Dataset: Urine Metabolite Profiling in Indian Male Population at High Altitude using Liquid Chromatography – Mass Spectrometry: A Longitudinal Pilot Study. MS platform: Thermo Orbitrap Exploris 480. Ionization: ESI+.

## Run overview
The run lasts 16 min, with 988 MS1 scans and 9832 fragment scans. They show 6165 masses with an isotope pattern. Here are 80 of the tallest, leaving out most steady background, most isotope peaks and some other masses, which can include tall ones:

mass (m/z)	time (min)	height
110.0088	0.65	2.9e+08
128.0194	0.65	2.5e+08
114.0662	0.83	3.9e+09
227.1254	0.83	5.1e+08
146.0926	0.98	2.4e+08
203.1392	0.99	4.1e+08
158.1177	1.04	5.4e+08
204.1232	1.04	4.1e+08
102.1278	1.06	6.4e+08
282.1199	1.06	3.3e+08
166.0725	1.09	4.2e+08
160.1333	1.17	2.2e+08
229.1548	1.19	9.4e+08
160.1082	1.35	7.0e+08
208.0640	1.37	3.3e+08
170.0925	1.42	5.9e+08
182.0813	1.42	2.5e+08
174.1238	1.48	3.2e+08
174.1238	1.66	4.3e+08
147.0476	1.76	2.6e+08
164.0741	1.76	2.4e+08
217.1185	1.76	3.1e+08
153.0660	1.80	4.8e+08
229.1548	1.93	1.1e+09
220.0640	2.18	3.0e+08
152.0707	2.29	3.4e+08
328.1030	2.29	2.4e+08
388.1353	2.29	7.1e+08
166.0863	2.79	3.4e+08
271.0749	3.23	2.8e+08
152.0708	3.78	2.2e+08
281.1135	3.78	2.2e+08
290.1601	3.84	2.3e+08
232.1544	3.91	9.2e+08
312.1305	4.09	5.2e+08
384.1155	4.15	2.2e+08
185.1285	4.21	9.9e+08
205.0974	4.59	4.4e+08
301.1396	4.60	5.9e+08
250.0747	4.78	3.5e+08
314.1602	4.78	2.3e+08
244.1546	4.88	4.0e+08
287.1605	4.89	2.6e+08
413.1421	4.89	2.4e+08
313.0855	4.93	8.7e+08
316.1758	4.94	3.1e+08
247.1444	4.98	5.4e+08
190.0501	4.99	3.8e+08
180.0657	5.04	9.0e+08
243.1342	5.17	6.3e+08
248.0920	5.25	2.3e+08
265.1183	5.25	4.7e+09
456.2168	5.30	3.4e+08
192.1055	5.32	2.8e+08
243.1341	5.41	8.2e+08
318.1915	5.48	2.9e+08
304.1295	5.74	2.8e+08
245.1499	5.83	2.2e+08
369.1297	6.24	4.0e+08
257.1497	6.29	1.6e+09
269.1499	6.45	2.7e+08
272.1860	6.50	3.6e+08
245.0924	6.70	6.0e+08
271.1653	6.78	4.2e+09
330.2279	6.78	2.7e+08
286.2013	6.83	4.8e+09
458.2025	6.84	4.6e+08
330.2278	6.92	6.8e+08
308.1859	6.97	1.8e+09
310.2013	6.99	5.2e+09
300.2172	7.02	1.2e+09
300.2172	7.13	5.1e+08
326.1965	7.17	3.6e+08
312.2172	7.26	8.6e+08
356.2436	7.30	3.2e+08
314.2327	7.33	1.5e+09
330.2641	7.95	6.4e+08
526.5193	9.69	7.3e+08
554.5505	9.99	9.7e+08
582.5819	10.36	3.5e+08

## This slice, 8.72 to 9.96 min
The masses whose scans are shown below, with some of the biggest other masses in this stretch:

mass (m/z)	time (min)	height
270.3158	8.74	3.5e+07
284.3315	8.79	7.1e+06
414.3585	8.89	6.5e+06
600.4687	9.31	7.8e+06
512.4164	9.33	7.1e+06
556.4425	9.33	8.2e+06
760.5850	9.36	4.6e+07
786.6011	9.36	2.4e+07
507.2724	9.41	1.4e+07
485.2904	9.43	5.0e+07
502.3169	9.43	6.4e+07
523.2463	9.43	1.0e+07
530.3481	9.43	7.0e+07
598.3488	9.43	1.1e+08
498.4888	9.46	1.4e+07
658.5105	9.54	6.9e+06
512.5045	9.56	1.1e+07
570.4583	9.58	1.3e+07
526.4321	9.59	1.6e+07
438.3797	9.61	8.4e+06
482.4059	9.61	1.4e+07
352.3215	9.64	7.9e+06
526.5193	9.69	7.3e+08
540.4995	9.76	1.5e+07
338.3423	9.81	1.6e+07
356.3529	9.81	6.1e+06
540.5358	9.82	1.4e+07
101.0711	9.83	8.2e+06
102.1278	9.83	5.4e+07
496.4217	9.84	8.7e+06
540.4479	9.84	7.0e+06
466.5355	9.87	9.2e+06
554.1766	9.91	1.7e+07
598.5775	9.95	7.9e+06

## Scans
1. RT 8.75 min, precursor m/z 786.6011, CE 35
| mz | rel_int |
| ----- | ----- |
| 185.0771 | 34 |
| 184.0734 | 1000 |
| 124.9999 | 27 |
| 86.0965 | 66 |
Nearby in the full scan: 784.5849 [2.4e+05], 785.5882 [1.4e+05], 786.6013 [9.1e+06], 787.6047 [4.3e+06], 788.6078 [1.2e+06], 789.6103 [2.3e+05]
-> Composition C44H85NO8P+; not identified further. Class: Glycerophospholipids.
Peak assignments: 184.0734 = C5H15NO4P+; 86.0965 = C5H12N+

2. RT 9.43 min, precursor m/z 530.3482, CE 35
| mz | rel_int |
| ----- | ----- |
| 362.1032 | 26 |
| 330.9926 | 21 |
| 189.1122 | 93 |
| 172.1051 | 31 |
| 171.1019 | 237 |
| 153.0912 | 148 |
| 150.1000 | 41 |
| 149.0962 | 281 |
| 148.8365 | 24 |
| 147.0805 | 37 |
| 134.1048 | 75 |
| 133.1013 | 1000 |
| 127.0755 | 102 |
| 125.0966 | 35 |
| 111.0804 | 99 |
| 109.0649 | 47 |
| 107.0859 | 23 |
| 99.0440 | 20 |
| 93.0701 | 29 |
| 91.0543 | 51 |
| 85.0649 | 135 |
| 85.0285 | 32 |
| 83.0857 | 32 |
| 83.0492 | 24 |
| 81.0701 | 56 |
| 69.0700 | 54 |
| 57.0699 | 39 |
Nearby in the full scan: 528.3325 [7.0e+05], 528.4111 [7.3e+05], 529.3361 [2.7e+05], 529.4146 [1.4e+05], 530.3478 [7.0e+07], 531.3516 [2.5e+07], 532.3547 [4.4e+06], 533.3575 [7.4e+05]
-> Composition C31H48NO6+; not identified further. Class: Benzene and substituted derivatives.
Peak assignments: 189.1122 = C9H17O4+; 171.1019 = C9H15O3+; 153.0912 = C9H13O2+; 149.0962 = C10H13O+; 133.1013 = C10H13+; 127.0755 = C7H11O2+; 111.0804 = C7H11O+; 109.0649 = C7H9O+; 91.0543 = C7H7+; 85.0649 = C5H9O+; 81.0701 = C6H9+; 69.0700 = C5H9+

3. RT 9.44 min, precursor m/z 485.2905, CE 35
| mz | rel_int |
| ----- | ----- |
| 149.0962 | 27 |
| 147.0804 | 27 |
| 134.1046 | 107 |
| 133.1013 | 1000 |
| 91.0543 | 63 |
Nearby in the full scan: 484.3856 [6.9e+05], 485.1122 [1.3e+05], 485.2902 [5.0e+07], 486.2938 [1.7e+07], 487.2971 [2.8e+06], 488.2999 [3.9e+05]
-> Level 3: C29H40O6 | [M+H]+ | CCCc1ccc(C2OC(C(O)CO)C3OC(c4ccc(CCC)cc4)OC(CCC)C3O2)cc1 or isomer. (Benzenoids / Benzene and substituted derivatives).
Peak assignments: 149.0962 = C10H13O+; 147.0804 = C10H11O+; 133.1013 = C10H13+; 91.0543 = C7H7+

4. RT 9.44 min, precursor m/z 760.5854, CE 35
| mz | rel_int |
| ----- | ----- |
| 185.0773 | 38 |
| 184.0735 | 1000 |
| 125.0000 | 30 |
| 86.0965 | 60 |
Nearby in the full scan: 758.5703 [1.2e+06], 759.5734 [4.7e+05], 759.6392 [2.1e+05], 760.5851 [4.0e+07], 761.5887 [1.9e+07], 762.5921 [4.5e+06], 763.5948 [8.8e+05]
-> Ion C42H83NO8P+, likely [M+H]+ of C42H82NO8P; structure open.
Peak assignments: 184.0735 = C5H15NO4P+; 86.0965 = C5H12N+

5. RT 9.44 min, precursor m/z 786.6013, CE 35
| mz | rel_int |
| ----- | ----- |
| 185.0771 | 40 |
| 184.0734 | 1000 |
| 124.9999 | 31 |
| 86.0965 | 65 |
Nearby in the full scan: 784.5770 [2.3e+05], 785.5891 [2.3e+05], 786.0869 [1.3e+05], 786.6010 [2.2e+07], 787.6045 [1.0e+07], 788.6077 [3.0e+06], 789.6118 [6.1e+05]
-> Level 3: PC 36:2 | C44H84NO8P | [M+H]+. Only the total of carbons and double bonds is known.
Peak assignments: 184.0734 = C5H15NO4P+; 86.0965 = C5H12N+

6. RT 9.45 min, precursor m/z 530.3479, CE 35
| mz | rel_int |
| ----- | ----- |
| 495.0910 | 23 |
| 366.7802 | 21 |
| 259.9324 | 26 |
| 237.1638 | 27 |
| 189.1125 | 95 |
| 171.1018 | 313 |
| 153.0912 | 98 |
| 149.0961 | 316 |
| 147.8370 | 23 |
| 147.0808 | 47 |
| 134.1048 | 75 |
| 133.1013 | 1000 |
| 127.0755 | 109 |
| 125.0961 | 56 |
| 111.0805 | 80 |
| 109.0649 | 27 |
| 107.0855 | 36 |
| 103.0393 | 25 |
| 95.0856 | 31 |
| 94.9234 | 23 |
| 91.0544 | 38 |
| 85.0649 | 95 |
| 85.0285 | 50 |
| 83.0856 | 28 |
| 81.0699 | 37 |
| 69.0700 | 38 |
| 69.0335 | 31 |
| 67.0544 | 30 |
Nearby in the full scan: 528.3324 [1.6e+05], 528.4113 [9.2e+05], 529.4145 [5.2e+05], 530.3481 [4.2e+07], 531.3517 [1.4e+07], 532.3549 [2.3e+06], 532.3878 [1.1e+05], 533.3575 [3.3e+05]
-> Ion formula probably C31H48NO6+.
Peak assignments: 189.1125 = C9H17O4+; 171.1018 = C9H15O3+; 153.0912 = C9H13O2+; 149.0961 = C10H13O+; 147.0808 = C10H11O+; 133.1013 = C10H13+; 127.0755 = C7H11O2+; 125.0961 = C8H13O+; 111.0805 = C7H11O+; 85.0649 = C5H9O+; 85.0285 = C4H5O2+

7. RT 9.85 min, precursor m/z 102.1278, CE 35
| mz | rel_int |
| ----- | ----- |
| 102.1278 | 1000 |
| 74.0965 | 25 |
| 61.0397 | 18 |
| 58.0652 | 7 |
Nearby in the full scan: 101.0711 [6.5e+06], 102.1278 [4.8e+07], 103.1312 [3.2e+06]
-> Ion C6H16N+, likely [M+H]+ of C6H15N; structure open. Class: Organonitrogen compounds.
Structure candidates for C6H15N [M+H]+, most likely first: Triethylamine, CCN(CC)CC (44%); hexylamine, CCCCCCN (13%); 1,3-Dimethylbutylamine, CC(C)CC(C)N (3%); something else (40%)
Peak assignments: 102.1278 = C6H16N+ precursor; 74.0965 = C4H12N+; 58.0652 = C3H8N+

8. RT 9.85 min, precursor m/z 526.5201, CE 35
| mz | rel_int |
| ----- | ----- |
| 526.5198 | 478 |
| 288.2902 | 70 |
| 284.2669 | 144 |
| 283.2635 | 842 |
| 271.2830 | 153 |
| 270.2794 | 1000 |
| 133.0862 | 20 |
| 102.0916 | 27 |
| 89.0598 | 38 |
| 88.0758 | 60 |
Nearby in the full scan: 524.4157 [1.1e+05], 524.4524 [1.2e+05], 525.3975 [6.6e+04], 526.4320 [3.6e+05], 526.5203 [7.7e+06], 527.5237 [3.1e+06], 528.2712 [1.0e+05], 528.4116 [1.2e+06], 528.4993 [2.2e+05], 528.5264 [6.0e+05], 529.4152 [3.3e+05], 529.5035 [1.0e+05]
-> Ion formula probably C33H68NO3+. The call may need more than this one scan.
Peak assignments: 526.5198 = C33H68NO3+ precursor; 288.2902 = C17H38NO2+; 283.2635 = C18H35O2+; 270.2794 = C17H36NO+; 88.0758 = C4H10NO+

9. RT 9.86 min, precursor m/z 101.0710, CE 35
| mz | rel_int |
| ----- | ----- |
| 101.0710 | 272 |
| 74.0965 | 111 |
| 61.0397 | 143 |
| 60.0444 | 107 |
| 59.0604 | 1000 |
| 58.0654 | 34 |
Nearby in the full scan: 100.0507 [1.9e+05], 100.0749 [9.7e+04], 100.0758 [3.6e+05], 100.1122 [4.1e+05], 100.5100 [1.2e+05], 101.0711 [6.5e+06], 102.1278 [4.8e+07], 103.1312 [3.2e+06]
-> Ion C4H9N2O+, likely [M+H]+ of C4H8N2O; structure open.
Structure candidates for C4H8N2O [M+H]+, most likely first: N-(1-aminoethenyl)acetamide, C=C(N)NC(C)=O (19%); N-(methyliminomethyl)acetamide, CN=CNC(C)=O (7%); something else (74%)
Peak assignments: 101.0710 = C4H9N2O+ precursor; 60.0444 = C2H6NO+; 59.0604 = C2H7N2+

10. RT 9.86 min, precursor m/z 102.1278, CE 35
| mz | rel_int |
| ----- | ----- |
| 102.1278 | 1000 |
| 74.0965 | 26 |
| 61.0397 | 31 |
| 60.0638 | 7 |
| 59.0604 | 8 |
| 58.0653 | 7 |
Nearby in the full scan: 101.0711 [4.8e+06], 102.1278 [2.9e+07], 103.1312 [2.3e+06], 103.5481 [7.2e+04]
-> Composition C6H16N+; not identified further.

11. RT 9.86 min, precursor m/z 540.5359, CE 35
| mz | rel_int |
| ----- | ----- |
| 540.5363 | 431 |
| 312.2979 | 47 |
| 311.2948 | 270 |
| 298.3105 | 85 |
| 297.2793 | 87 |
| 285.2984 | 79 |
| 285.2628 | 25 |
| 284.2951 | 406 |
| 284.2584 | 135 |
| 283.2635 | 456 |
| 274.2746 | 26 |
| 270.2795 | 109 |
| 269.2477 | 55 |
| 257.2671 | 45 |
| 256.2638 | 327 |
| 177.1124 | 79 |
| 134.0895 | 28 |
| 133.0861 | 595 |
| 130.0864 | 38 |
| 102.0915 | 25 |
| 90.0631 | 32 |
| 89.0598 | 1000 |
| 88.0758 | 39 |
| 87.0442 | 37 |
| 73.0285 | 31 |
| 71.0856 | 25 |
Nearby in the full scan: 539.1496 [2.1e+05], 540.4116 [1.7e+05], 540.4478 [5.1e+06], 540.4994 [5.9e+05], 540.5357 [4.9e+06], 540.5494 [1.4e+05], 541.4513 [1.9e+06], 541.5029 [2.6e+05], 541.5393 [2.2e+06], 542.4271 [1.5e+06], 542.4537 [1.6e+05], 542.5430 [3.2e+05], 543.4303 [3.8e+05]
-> Ion formula probably C34H70NO3+. The spectrum may be mixed.
Peak assignments: 540.5363 = C34H70NO3+ precursor; 311.2948 = C20H39O2+; 298.3105 = C19H40NO+; 297.2793 = C19H37O2+; 284.2951 = C18H38NO+; 284.2584 = C17H34NO2+; 283.2635 = C18H35O2+; 270.2795 = C17H36NO+; 269.2477 = C17H33O2+; 256.2638 = C16H34NO+

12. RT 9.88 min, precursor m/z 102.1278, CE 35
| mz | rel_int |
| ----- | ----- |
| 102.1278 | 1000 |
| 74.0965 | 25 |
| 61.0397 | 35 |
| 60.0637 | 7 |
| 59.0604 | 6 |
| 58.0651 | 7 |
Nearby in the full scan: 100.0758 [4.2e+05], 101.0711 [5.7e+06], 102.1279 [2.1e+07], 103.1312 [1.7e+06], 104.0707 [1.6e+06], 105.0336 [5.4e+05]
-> Composition C6H16N+; not identified further.

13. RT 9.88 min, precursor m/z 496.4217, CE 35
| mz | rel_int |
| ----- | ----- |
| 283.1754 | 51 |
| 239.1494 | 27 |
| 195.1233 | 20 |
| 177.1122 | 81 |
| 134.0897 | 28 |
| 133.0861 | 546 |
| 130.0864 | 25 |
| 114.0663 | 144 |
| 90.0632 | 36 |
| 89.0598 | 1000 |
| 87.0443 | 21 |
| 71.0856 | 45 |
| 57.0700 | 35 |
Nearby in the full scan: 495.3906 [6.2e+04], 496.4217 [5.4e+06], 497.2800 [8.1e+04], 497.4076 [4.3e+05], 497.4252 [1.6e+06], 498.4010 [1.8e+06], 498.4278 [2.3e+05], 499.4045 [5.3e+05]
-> Ion C26H58NO7+, likely [M+NH4]+ of C26H54O7; structure open.
Peak assignments: 283.1754 = C12H27O7+; 71.0856 = C5H11+

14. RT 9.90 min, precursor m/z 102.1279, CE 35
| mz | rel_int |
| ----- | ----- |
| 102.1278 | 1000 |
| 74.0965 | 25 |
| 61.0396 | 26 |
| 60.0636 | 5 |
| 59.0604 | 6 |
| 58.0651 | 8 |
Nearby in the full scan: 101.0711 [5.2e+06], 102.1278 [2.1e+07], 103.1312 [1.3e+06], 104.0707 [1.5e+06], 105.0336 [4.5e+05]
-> Ion C6H16N+, likely [M+H]+ of C6H15N; structure open.

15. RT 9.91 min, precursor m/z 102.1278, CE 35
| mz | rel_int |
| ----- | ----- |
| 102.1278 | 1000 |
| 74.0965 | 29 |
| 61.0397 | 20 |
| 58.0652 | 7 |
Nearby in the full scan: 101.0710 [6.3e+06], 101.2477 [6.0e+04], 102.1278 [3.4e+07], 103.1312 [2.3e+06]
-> Ion C6H16N+, likely [M+H]+ of C6H15N; structure open. Class: Organonitrogen compounds.
Structure candidates for C6H15N [M+H]+, most likely first: Triethylamine, CCN(CC)CC (49%); hexylamine, CCCCCCN (14%); something else (37%)
Peak assignments: 102.1278 = C6H16N+ precursor; 74.0965 = C4H12N+; 58.0652 = C3H8N+

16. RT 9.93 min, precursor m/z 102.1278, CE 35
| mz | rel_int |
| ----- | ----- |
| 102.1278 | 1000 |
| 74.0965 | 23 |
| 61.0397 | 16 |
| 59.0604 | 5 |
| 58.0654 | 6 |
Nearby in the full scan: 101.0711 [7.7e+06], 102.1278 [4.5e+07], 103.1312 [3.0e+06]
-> Ion C6H16N+, likely [M+H]+ of C6H15N; structure open. Class: Organonitrogen compounds.
Structure candidates for C6H15N [M+H]+, most likely first: Triethylamine, CCN(CC)CC (49%); hexylamine, CCCCCCN (14%); something else (37%)
Peak assignments: 102.1278 = C6H16N+ precursor; 74.0965 = C4H12N+; 58.0654 = C3H8N+

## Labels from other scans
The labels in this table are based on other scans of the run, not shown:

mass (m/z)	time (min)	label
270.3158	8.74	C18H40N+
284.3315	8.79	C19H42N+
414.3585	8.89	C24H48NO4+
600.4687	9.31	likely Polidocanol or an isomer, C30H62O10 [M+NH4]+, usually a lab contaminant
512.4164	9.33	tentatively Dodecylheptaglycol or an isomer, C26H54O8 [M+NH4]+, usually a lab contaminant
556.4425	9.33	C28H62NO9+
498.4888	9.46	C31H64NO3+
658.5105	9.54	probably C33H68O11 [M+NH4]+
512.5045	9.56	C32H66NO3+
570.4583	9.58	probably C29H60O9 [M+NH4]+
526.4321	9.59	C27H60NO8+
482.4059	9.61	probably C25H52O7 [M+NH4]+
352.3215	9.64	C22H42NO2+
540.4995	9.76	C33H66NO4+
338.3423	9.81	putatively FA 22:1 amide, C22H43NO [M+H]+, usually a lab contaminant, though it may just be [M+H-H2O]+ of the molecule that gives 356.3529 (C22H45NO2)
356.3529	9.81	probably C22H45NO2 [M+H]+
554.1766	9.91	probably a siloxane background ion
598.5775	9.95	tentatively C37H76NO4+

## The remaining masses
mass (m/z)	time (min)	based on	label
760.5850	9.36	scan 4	probably C42H82NO8P [M+H]+
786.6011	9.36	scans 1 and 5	PC 36:2, C44H84NO8P [M+H]+
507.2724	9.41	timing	probably [M+Na]+ of the molecule that gives 485.2904 (C29H40O6)
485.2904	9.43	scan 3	tentatively CCCc1ccc(C2OC(C(O)CO)C3OC(c4ccc(CCC)cc4)OC(CCC)C3O2)cc1 or an isomer, C29H40O6 [M+H]+
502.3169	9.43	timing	probably [M+NH4]+ of the molecule that gives 485.2904 (C29H40O6)
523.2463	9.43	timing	probably [M+K]+ of the molecule that gives 485.2904 (C29H40O6)
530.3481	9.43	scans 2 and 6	C31H48NO6+
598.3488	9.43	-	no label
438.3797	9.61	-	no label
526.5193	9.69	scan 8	tentatively C33H68NO3+
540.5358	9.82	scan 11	tentatively C34H70NO3+ (the spectrum may be mixed)
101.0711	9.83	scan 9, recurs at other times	probably C4H8N2O [M+H]+ (perhaps background, or a peak's tail)
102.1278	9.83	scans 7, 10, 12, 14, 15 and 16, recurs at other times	probably C6H15N [M+H]+ (perhaps background, or a peak's tail)
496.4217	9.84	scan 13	probably C26H54O7 [M+NH4]+
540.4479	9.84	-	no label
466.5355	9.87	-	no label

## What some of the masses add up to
- At 9.43 min, 4 masses probably come from one molecule, tentatively CCCc1ccc(C2OC(C(O)CO)C3OC(c4ccc(CCC)cc4)OC(CCC)C3O2)cc1 or an isomer (C29H40O6): 485.2904 [M+H]+, 507.2724 [M+Na]+, 502.3169 [M+NH4]+ and 523.2463 [M+K]+.